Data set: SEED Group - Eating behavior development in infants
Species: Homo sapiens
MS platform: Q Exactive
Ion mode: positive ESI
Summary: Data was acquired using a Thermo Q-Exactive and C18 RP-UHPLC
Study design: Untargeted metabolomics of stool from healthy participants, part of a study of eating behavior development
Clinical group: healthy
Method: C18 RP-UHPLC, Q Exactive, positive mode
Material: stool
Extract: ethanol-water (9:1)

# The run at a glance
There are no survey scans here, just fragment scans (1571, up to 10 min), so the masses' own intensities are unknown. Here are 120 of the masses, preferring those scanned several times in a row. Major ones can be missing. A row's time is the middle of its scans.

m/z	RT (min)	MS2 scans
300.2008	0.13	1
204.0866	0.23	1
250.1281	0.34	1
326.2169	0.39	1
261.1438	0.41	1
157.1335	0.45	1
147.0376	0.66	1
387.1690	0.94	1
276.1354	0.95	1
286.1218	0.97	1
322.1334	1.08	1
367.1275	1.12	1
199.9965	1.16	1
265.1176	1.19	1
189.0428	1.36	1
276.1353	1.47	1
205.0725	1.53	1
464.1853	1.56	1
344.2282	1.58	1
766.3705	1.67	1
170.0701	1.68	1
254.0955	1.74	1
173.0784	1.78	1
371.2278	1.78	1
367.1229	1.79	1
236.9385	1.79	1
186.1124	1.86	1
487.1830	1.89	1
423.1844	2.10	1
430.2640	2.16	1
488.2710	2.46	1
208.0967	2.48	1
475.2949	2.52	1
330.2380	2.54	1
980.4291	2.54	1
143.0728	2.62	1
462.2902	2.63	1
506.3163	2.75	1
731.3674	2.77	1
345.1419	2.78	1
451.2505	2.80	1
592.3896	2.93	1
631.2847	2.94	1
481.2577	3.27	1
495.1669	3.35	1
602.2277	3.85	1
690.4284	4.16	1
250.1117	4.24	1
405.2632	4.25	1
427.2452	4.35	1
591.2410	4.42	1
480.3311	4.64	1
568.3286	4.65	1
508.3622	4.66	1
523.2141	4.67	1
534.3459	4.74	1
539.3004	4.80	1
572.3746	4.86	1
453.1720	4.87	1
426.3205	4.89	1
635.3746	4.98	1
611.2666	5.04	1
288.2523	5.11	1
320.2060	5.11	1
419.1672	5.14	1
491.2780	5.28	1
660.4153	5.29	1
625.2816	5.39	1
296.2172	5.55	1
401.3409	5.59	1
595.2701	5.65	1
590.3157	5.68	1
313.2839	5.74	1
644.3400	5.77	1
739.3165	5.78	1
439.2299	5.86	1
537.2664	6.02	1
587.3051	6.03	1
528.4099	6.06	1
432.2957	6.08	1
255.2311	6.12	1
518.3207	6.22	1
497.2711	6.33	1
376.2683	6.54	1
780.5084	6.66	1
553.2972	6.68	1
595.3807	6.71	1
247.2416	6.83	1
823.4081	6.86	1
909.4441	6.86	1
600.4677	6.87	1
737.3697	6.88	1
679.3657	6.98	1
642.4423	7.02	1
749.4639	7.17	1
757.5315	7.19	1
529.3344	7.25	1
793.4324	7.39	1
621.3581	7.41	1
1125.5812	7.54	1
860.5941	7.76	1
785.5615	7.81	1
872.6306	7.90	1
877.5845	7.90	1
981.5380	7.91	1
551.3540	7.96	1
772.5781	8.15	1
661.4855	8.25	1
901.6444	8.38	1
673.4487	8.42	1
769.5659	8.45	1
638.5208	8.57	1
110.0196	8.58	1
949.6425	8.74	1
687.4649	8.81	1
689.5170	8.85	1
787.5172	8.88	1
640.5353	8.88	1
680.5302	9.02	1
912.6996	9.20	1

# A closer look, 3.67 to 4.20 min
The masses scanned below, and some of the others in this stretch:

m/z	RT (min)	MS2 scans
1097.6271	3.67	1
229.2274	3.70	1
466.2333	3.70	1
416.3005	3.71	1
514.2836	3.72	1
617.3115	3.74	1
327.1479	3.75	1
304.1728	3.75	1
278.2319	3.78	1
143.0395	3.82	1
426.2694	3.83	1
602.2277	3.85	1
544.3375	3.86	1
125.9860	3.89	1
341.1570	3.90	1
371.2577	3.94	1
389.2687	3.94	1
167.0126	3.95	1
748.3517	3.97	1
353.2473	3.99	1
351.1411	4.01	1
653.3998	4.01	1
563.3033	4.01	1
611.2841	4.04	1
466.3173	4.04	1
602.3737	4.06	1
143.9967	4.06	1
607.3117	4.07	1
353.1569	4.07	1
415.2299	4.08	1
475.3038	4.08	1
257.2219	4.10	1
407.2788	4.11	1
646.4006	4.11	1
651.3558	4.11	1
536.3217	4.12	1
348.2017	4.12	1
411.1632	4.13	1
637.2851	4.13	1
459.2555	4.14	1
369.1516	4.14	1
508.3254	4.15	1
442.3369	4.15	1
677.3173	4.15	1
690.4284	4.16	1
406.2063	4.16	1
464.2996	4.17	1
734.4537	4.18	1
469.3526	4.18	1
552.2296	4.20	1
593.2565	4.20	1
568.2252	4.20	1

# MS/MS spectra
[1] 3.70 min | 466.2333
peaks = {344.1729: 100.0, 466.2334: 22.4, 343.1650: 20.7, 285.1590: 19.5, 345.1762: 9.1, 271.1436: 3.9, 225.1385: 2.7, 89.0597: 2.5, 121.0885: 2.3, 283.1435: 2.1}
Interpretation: Ion formula probably C26H32N3O5+. Another ion of the same compound would help confirm this. Confidence 0.60.
Peaks: 285.1590 C17H21N2O2+; 343.1650 C19H23N2O4+; 344.1729 C19H24N2O4+•; 466.2334 C26H32N3O5+ precursor

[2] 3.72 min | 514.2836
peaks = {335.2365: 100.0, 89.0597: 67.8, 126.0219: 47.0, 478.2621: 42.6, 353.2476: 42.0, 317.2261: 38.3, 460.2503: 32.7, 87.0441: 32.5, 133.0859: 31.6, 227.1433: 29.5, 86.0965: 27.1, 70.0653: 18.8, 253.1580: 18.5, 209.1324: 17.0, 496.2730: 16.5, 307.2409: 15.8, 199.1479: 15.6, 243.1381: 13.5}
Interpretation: C26H44NO7S+; most likely C26H43NO7S as [M+H]+. No structure assigned. Confidence 0.71. Class: Steroids and steroid derivatives.
Peaks: 70.0653 C4H8N+; 86.0965 C5H12N+; 87.0441 C4H7O2+; 126.0219 C2H8NO3S+; 199.1479 C15H19+; 209.1324 C16H17+; 227.1433 C16H19O+; 243.1381 C16H19O2+; 253.1580 C18H21O+; 307.2409 C23H31+; 317.2261 C24H29+; 335.2365 C24H31O+; 353.2476 C24H33O2+; 460.2503 C26H38NO4S+; 478.2621 C26H40NO5S+; 496.2730 C26H42NO6S+

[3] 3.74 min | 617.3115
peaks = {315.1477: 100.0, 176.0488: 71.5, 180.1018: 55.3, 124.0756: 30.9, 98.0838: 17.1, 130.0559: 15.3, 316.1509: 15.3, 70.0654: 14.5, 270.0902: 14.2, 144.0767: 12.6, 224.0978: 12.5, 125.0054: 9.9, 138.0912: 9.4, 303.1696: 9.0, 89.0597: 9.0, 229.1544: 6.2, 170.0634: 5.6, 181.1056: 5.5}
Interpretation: Small ions: 144.0767 C5H10N3O2+, 138.0912 C8H12NO+, 124.0756 C7H10NO+, 89.0597 C4H9O2+, 70.0654 C4H8N+. No formula scored well. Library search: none.

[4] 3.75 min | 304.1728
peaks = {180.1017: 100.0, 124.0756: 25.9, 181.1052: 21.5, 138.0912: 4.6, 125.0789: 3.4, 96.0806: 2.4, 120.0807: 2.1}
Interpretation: Small ions: 124.0756 C7H10NO+. Ranked ion formulas (unconfirmed): C12H27NNaO6+ 0.12. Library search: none.

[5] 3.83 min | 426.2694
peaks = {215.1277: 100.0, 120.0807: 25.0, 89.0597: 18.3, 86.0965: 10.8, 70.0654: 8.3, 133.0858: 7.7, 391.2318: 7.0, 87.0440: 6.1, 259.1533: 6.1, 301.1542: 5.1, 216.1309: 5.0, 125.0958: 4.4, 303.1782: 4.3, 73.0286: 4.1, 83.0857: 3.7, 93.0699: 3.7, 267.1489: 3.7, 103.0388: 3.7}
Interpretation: Ion formula probably C19H40NO9+. This scan alone may not settle the call. Confidence 0.87.
Peaks: 73.0286 C3H5O2+; 87.0440 C4H7O2+; 89.0597 C4H9O2+; 125.0958 C8H13O+; 215.1277 C11H19O4+; 391.2318 C19H35O8+

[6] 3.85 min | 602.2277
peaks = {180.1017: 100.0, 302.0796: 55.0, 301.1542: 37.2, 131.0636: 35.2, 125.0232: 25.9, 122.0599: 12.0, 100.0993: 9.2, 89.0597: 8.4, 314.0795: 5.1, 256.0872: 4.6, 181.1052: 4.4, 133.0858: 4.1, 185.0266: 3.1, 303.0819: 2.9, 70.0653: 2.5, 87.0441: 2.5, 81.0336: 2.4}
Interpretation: Small ions: 125.0232 C6H5O3+, 122.0599 C7H8NO+, 89.0597 C4H9O2+. No formula scored well. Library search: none.

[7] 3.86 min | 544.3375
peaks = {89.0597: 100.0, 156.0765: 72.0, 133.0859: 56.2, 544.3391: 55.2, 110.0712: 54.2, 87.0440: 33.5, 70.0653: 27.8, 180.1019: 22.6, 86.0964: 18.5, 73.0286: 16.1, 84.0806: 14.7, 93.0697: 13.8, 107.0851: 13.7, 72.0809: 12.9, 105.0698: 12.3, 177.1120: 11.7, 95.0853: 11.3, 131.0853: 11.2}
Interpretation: C30H46N3O6+; most likely C30H45N3O6 as [M+H]+. No structure assigned. Confidence 0.87. Class: Steroids and steroid derivatives. This scan alone may not settle the call.
Peaks: 70.0653 C4H8N+; 72.0809 C4H10N+; 73.0286 C3H5O2+; 84.0806 C5H10N+; 86.0964 C5H12N+; 87.0440 C4H7O2+; 93.0697 C7H9+; 95.0853 C7H11+; 105.0698 C8H9+; 107.0851 C8H11+; 110.0712 C5H8N3+; 131.0853 C10H11+; 156.0765 C6H10N3O2+; 180.1019 C10H14NO2+; 544.3391 C30H46N3O6+ precursor
Chance of each structure for C30H45N3O6 [M+H]+: CC(CCC(=O)NC(Cc1cnc[nH]1)C(=O)O)C1CCC2C3C(=O)C(O)C4CC(O)CCC4(C)C3CCC12C (in silico) (0.14); CC(CCC(=O)NC(Cc1cnc[nH]1)C(=O)O)C1CCC2C3C(=O)CC4C(O)C(O)CCC4(C)C3CCC12C (in silico) (0.04); none of these (0.82)

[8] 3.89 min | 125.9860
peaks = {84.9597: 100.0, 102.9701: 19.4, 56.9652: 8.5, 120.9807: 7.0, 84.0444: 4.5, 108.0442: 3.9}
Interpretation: Reads as calcium adduct ion (CaC3H4NO2+). Confidence 0.65.

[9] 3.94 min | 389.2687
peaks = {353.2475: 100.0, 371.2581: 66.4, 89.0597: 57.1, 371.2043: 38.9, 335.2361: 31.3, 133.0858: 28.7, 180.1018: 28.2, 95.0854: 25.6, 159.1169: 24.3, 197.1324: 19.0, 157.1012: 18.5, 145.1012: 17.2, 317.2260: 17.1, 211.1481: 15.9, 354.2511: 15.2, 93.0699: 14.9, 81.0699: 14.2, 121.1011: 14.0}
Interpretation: Neutral losses: H2O to 371.2581, 2 H2O to 353.2475, 3 H2O to 335.2361. Small ions: 159.1169 C12H15+, 157.1012 C12H13+, 145.1012 C11H13+, 121.1011 C9H13+, 95.0854 C7H11+, 93.0699 C7H9+, 89.0597 C4H9O2+, 81.0699 C6H9+. Commonly read as 89.0597 (polyethylene glycol unit), though other structures fit. No formula scored well. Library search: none.

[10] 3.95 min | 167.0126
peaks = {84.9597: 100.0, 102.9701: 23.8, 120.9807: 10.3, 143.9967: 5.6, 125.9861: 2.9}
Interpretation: Reads as inorganic or metal-containing ion. Confidence 0.80.

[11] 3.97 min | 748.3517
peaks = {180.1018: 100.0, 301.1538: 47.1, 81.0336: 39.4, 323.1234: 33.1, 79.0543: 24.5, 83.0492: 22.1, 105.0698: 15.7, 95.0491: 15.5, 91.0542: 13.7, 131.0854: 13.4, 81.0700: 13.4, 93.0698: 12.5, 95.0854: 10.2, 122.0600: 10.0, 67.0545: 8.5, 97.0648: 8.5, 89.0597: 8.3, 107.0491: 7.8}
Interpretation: Small ions: 131.0854 C10H11+, 122.0600 C7H8NO+, 107.0491 C7H7O+, 105.0698 C8H9+, 97.0648 C6H9O+, 95.0854 C7H11+, 95.0491 C6H7O+, 93.0698 C7H9+, 91.0542 C7H7+, 89.0597 C4H9O2+, 83.0492 C5H7O+, 81.0700 C6H9+, 81.0336 C5H5O+, 79.0543 C6H7+, 67.0545 C5H7+. No formula scored well. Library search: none.

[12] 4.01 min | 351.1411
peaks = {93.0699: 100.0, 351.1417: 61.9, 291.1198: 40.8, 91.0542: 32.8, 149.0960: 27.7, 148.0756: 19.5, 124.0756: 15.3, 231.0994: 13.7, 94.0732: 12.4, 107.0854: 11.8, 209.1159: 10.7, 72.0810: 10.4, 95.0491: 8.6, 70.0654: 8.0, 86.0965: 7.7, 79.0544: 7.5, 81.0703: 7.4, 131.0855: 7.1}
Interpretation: Ion formula probably C16H24NaO7+. Another ion of the same compound would help confirm this. Confidence 0.79.
Peaks: 79.0544 C6H7+; 81.0703 C6H9+; 91.0542 C7H7+; 93.0699 C7H9+; 95.0491 C6H7O+; 107.0854 C8H11+; 131.0855 C10H11+; 149.0960 C10H13O+; 231.0994 C12H16NaO3+; 291.1198 C14H20NaO5+; 351.1417 C16H24NaO7+ precursor

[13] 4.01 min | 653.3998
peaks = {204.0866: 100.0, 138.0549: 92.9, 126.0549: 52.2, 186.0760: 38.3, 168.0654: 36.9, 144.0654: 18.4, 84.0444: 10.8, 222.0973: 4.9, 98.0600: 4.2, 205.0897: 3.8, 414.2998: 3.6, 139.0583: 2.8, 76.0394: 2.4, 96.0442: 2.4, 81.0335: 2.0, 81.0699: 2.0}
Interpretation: [M+H]+ of C34H56N2O10; a weak lead is CC(=O)NC1C(OC2CCC3(C)C(C2)CC(O)C2C3CCC3(C)C(C(C)CCC(=O)NCC(=O)O)CCC23)OC(CO)C(O)C1O or something close to it. Confidence 0.51. Class: Steroids and steroid derivatives.
Peaks: 84.0444 C4H6NO+; 98.0600 C5H8NO+; 126.0549 C6H8NO2+; 138.0549 C7H8NO2+; 144.0654 C6H10NO3+; 168.0654 C8H10NO3+; 186.0760 C8H12NO4+; 204.0866 C8H14NO5+; 222.0973 C8H16NO6+

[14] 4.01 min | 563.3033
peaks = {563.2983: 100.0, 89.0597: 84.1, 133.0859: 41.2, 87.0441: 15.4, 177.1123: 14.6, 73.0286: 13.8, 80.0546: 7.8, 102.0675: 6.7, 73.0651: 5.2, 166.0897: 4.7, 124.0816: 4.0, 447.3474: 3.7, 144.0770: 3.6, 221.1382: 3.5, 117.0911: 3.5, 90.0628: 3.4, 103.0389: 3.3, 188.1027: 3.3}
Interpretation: Small ions: 89.0597 C4H9O2+, 87.0441 C4H7O2+, 73.0651 C4H9O+, 73.0286 C3H5O2+. Commonly read as 89.0597 (polyethylene glycol unit), though other structures fit. No formula scored well. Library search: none.

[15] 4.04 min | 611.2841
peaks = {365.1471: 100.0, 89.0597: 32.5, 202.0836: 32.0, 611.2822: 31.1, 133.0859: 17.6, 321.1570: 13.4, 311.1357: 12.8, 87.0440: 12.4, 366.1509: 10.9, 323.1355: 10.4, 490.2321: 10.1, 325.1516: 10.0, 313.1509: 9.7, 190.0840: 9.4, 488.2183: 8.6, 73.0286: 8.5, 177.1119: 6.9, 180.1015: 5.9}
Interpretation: C33H40N4NaO6+; most likely C33H40N4O6 as [M+Na]+. No structure assigned. Confidence 0.90. Class: Tetrapyrroles and derivatives.
Peaks: 73.0286 C3H5O2+; 87.0440 C4H7O2+; 180.1015 C10H14NO2+; 190.0840 C9H13NNaO2+; 202.0836 C10H13NNaO2+; 321.1570 C18H22N2NaO2+; 365.1471 C19H22N2NaO4+; 611.2822 C33H40N4NaO6+ precursor
Chance of each structure for C33H40N4O6 [M+Na]+: C=CC1=C(C)C(Cc2[nH]c(Cc3[nH]c(CC4NC(=O)C(C)=C4C=C)c(C)c3CCC(=O)O)c(CCC(=O)O)c2C)NC1=O (0.46); C=CC1=C(C)C(Cc2[nH]c(Cc3[nH]c(CC4NC(=O)C(C=C)=C4C)c(C)c3CCC(=O)O)c(CCC(=O)O)c2C)NC1=O (in silico) (0.04); none of these (0.50)

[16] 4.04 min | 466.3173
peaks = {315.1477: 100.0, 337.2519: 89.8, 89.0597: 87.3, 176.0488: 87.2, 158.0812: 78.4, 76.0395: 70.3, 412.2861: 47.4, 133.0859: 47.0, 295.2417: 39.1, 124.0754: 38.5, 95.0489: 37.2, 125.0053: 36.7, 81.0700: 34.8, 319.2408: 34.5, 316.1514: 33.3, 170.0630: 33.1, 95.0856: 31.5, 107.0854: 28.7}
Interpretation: Ion formula probably C26H44NO6+. This scan alone may not settle the call. Confidence 0.66.
Peaks: 76.0395 C2H6NO2+; 81.0700 C6H9+; 95.0489 C6H7O+; 95.0856 C7H11+; 107.0854 C8H11+; 124.0754 C7H10NO+; 158.0812 C7H12NO3+; 319.2408 C24H31+; 337.2519 C24H33O+

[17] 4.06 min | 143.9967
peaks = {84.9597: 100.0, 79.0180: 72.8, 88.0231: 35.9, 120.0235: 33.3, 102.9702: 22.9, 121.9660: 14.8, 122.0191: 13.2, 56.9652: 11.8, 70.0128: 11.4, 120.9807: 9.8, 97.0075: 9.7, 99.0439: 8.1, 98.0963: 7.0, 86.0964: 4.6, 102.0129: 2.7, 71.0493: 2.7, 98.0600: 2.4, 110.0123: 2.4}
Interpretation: Reads as inorganic or metal-containing ion. This scan alone may not settle the call. Confidence 0.78.

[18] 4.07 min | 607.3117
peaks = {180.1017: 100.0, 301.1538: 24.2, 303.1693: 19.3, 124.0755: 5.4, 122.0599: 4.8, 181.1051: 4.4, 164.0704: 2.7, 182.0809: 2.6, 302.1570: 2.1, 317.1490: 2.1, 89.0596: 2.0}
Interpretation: Ion formula probably C33H43N4O7+. Confidence 0.89. Class: Tetrapyrroles and derivatives.
Peaks: 122.0599 C7H8NO+; 124.0755 C7H10NO+; 180.1017 C10H14NO2+; 301.1538 C17H21N2O3+; 303.1693 C17H23N2O3+

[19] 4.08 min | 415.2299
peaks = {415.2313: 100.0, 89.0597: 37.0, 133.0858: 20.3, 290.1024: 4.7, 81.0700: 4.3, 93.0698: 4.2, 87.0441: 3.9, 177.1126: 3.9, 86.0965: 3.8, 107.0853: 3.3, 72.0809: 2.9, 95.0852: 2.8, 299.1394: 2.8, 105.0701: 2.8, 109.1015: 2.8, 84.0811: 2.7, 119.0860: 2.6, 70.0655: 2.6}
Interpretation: Small ions: 119.0860 C9H11+, 109.1015 C8H13+, 107.0853 C8H11+, 105.0701 C8H9+, 95.0852 C7H11+, 93.0698 C7H9+, 89.0597 C4H9O2+, 87.0441 C4H7O2+, 86.0965 C5H12N+, 84.0811 C5H10N+, 81.0700 C6H9+, 72.0809 C4H10N+, 70.0655 C4H8N+. Commonly read as 89.0597 (polyethylene glycol unit), though other structures fit. No formula scored well. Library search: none.

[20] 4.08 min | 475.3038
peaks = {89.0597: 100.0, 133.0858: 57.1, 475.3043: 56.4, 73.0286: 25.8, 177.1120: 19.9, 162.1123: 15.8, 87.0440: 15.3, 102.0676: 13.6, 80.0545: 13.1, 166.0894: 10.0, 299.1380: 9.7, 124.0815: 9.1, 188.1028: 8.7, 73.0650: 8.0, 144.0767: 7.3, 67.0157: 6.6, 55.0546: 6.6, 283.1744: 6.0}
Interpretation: Ion formula probably C26H44NaO6+. Another ion of the same compound would help confirm this. Confidence 0.64.
Peaks: 55.0546 C4H7+; 67.0157 C2H4NaO+; 73.0286 C3H5O2+; 73.0650 C4H9O+; 87.0440 C4H7O2+; 475.3043 C26H44NaO6+ precursor

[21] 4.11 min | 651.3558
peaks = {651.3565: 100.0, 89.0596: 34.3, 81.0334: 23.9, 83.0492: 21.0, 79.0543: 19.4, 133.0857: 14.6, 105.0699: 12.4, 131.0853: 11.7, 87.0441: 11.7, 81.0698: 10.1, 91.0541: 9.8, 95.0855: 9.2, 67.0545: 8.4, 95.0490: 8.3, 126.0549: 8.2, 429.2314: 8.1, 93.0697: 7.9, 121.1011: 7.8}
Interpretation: Small ions: 131.0853 C10H11+, 126.0549 C6H8NO2+, 121.1011 C9H13+, 105.0699 C8H9+, 95.0855 C7H11+, 95.0490 C6H7O+, 93.0697 C7H9+, 91.0541 C7H7+, 89.0596 C4H9O2+, 87.0441 C4H7O2+, 83.0492 C5H7O+, 81.0698 C6H9+, 81.0334 C5H5O+, 79.0543 C6H7+, 67.0545 C5H7+. Commonly read as 91.0541 (benzyl or tropylium), 89.0596 (polyethylene glycol unit), though other structures fit. No formula scored well. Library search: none.

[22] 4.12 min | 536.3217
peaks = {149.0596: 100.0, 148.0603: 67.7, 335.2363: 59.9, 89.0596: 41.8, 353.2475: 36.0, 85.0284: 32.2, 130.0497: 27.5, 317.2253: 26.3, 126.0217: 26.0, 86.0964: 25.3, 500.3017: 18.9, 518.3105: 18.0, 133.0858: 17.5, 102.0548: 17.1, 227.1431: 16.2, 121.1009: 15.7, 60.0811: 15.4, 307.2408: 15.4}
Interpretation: C29H46NO8+; most likely C29H45NO8 as [M+H]+. No structure assigned. Confidence 0.90. Class: Steroids and steroid derivatives.
Peaks: 60.0811 C3H10N+; 85.0284 C4H5O2+; 86.0964 C5H12N+; 102.0548 C4H8NO2+; 121.1009 C9H13+; 130.0497 C5H8NO3+; 148.0603 C5H10NO4+; 149.0596 C9H9O2+; 227.1431 C16H19O+; 307.2408 C23H31+; 353.2475 C24H33O2+; 500.3017 C29H42NO6+; 518.3105 C29H44NO7+

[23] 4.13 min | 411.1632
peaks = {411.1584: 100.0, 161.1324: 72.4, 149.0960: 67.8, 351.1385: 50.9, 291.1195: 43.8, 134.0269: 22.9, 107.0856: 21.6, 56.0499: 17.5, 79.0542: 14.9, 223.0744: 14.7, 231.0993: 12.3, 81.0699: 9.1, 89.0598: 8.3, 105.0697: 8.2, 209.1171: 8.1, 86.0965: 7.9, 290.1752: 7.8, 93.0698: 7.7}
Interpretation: Neutral losses: C6H12O6 to 231.0993. Small ions: 161.1324 C12H17+, 149.0960 C10H13O+, 107.0856 C8H11+, 105.0697 C8H9+, 93.0698 C7H9+, 89.0598 C4H9O2+, 86.0965 C5H12N+, 81.0699 C6H9+, 79.0542 C6H7+, 56.0499 C3H6N+. No formula scored well. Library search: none.

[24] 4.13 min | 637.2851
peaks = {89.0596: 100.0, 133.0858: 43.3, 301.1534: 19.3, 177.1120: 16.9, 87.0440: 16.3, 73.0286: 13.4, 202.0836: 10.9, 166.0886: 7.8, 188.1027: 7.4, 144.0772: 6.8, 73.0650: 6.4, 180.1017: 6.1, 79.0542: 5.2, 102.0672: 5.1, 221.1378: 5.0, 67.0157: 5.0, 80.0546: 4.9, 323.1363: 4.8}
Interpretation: Ion formula probably C32H45O13+. This spectrum alone may not be enough to confirm it. Confidence 0.61.
Peaks: 73.0286 C3H5O2+; 73.0650 C4H9O+; 79.0542 C6H7+; 87.0440 C4H7O2+; 89.0596 C4H9O2+; 177.1120 C8H17O4+; 221.1378 C10H21O5+

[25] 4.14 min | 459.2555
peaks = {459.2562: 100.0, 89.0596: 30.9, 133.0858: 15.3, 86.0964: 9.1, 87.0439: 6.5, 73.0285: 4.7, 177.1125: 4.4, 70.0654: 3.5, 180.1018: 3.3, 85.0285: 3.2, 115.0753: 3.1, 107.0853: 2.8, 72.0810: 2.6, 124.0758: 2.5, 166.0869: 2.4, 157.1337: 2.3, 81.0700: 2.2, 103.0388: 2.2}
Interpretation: Small ions: 157.1337 C8H17N2O+, 124.0758 C7H10NO+, 115.0753 C6H11O2+, 107.0853 C8H11+, 103.0388 C4H7O3+, 89.0596 C4H9O2+, 87.0439 C4H7O2+, 86.0964 C5H12N+, 85.0285 C4H5O2+, 81.0700 C6H9+, 73.0285 C3H5O2+, 72.0810 C4H10N+, 70.0654 C4H8N+. Commonly read as 89.0596 (polyethylene glycol unit), 86.0964 (leucine or isoleucine immonium), though other structures fit. Ranked ion formulas (unconfirmed): C19H35N6O7+ 0.32. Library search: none.

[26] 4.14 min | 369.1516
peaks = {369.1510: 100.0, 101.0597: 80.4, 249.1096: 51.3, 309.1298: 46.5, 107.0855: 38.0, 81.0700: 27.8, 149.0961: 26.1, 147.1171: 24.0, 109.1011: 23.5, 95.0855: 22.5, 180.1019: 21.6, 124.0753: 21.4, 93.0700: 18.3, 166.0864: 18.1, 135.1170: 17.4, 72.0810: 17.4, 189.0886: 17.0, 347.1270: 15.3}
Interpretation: Neutral losses: C2H4O2 to 309.1298, C6H12O6 to 189.0886. Small ions: 166.0864 C9H12NO2+, 149.0961 C10H13O+, 147.1171 C11H15+, 135.1170 C10H15+, 124.0753 C7H10NO+, 109.1011 C8H13+, 107.0855 C8H11+, 101.0597 C5H9O2+, 95.0855 C7H11+, 93.0700 C7H9+, 81.0700 C6H9+, 72.0810 C4H10N+. No formula scored well. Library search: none.

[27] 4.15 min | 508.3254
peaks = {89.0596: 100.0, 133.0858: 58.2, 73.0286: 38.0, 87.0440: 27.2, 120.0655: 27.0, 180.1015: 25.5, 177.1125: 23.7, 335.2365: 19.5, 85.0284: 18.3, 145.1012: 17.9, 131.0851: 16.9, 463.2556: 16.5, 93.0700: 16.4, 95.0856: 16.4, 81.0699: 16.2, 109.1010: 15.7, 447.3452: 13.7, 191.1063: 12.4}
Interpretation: Ion formula probably C28H46NO7+. Confidence 0.63.
Peaks: 73.0286 C3H5O2+; 81.0699 C6H9+; 85.0284 C4H5O2+; 87.0440 C4H7O2+; 93.0700 C7H9+; 95.0856 C7H11+; 109.1010 C8H13+; 120.0655 C4H10NO3+; 131.0851 C10H11+; 145.1012 C11H13+; 180.1015 C10H14NO2+; 191.1063 C12H15O2+

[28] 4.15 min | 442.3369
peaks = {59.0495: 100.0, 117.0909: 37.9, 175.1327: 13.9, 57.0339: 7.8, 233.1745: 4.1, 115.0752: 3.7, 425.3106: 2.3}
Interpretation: [M+NH4]+ of C21H44O8, probably PPG (7), CC(O)COC(C)COC(C)COC(C)COC(C)COC(C)COC(C)CO. Confidence 0.86. Class: Organooxygen compounds.
Peaks: 57.0339 C3H5O+; 59.0495 C3H7O+; 117.0909 C6H13O2+; 175.1327 C9H19O3+; 233.1745 C12H25O4+
Chance of each structure for C21H44O8 [M+NH4]+: PPG (7), CC(O)COC(C)COC(C)COC(C)COC(C)COC(C)COC(C)CO (0.86); CC(O)COCC(C)OCC(C)OCC(C)OCC(C)OCC(C)OCC(C)O (0.03); none of these (0.11)

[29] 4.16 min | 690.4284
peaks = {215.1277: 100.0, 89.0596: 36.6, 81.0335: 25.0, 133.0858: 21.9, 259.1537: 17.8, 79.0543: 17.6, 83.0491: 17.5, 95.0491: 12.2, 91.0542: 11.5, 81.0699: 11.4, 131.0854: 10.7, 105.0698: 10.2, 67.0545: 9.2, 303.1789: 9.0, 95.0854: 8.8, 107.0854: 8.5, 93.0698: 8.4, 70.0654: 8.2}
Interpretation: Small ions: 131.0854 C10H11+, 107.0854 C8H11+, 105.0698 C8H9+, 95.0854 C7H11+, 95.0491 C6H7O+, 93.0698 C7H9+, 91.0542 C7H7+, 89.0596 C4H9O2+, 83.0491 C5H7O+, 81.0699 C6H9+, 81.0335 C5H5O+, 79.0543 C6H7+, 70.0654 C4H8N+, 67.0545 C5H7+. Commonly read as 89.0596 (polyethylene glycol unit), though other structures fit. Ranked ion formulas (unconfirmed): C35H61N3NaO9+ 0.30. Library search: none.

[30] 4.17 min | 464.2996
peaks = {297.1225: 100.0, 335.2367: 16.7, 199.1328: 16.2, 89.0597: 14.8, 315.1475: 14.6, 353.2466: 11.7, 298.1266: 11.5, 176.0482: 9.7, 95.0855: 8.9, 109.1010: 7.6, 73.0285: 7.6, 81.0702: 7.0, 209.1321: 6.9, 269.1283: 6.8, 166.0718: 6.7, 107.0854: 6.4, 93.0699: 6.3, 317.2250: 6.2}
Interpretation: Ion formula probably C26H42NO6+.

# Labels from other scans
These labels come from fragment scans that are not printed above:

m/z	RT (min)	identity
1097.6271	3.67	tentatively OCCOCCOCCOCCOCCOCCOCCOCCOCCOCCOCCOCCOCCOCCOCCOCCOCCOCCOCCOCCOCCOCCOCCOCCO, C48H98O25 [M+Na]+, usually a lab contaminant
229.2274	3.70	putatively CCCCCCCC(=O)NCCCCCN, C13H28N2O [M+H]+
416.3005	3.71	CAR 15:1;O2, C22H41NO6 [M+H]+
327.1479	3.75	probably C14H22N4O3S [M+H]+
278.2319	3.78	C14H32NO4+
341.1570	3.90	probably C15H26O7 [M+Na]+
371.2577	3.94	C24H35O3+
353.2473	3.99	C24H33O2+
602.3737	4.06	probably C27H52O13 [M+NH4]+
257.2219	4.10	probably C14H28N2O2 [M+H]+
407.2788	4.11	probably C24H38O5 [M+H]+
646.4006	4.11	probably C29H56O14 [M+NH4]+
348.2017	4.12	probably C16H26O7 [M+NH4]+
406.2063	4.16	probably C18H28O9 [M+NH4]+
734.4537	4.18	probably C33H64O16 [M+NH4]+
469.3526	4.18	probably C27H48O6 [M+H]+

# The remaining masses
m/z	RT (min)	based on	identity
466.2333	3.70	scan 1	tentatively C26H32N3O5+
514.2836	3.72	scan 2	probably C26H43NO7S [M+H]+
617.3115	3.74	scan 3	no label
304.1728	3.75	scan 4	no label
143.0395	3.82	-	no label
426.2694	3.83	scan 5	tentatively C19H40NO9+
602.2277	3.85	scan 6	no label
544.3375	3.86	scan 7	probably C30H45N3O6 [M+H]+
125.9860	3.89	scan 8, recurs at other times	probably a calcium adduct ion (perhaps background, or a peak's tail)
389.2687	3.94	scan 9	no label
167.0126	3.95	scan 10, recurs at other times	probably an inorganic or metal-containing ion (perhaps background, or a peak's tail)
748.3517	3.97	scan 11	no label
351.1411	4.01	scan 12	tentatively C16H24NaO7+
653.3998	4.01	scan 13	tentatively CC(=O)NC1C(OC2CCC3(C)C(C2)CC(O)C2C3CCC3(C)C(C(C)CCC(=O)NCC(=O)O)CCC23)OC(CO)C(O)C1O or an isomer, C34H56N2O10 [M+H]+
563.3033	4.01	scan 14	no label
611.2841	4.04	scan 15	probably C33H40N4O6 [M+Na]+
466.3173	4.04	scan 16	tentatively C26H44NO6+
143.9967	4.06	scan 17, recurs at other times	probably an inorganic or metal-containing ion (perhaps background, or a peak's tail)
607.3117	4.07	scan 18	tentatively C33H43N4O7+
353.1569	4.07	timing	probably [M+Na]+ of the molecule that gives 348.2017 (C16H26O7)
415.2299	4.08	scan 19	no label
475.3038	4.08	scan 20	tentatively C26H44NaO6+
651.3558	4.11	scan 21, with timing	probably [M+Na]+ of the molecule that gives 646.4006 (C29H56O14)
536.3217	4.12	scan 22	probably C29H45NO8 [M+H]+
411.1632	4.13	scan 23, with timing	probably [M+Na]+ of the molecule that gives 406.2063 (C18H28O9)
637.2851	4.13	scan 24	tentatively C32H45O13+
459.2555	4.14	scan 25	no label
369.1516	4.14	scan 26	no label
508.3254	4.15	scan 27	tentatively C28H46NO7+
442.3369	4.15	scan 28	likely PPG (7), C21H44O8 [M+NH4]+, usually a lab contaminant
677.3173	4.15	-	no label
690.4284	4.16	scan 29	no label
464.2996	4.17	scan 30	tentatively C26H42NO6+
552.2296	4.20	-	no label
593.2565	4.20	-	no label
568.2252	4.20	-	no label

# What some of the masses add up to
- At 4.11 min, 2 masses probably come from one molecule, C29H56O14: 646.4006 [M+NH4]+ and 651.3558 [M+Na]+.
- At 4.12 min, 2 masses probably come from one molecule, C16H26O7: 348.2017 [M+NH4]+ and 353.1569 [M+Na]+.
- At 4.16 min, 2 masses probably come from one molecule, C18H28O9: 406.2063 [M+NH4]+ and 411.1632 [M+Na]+.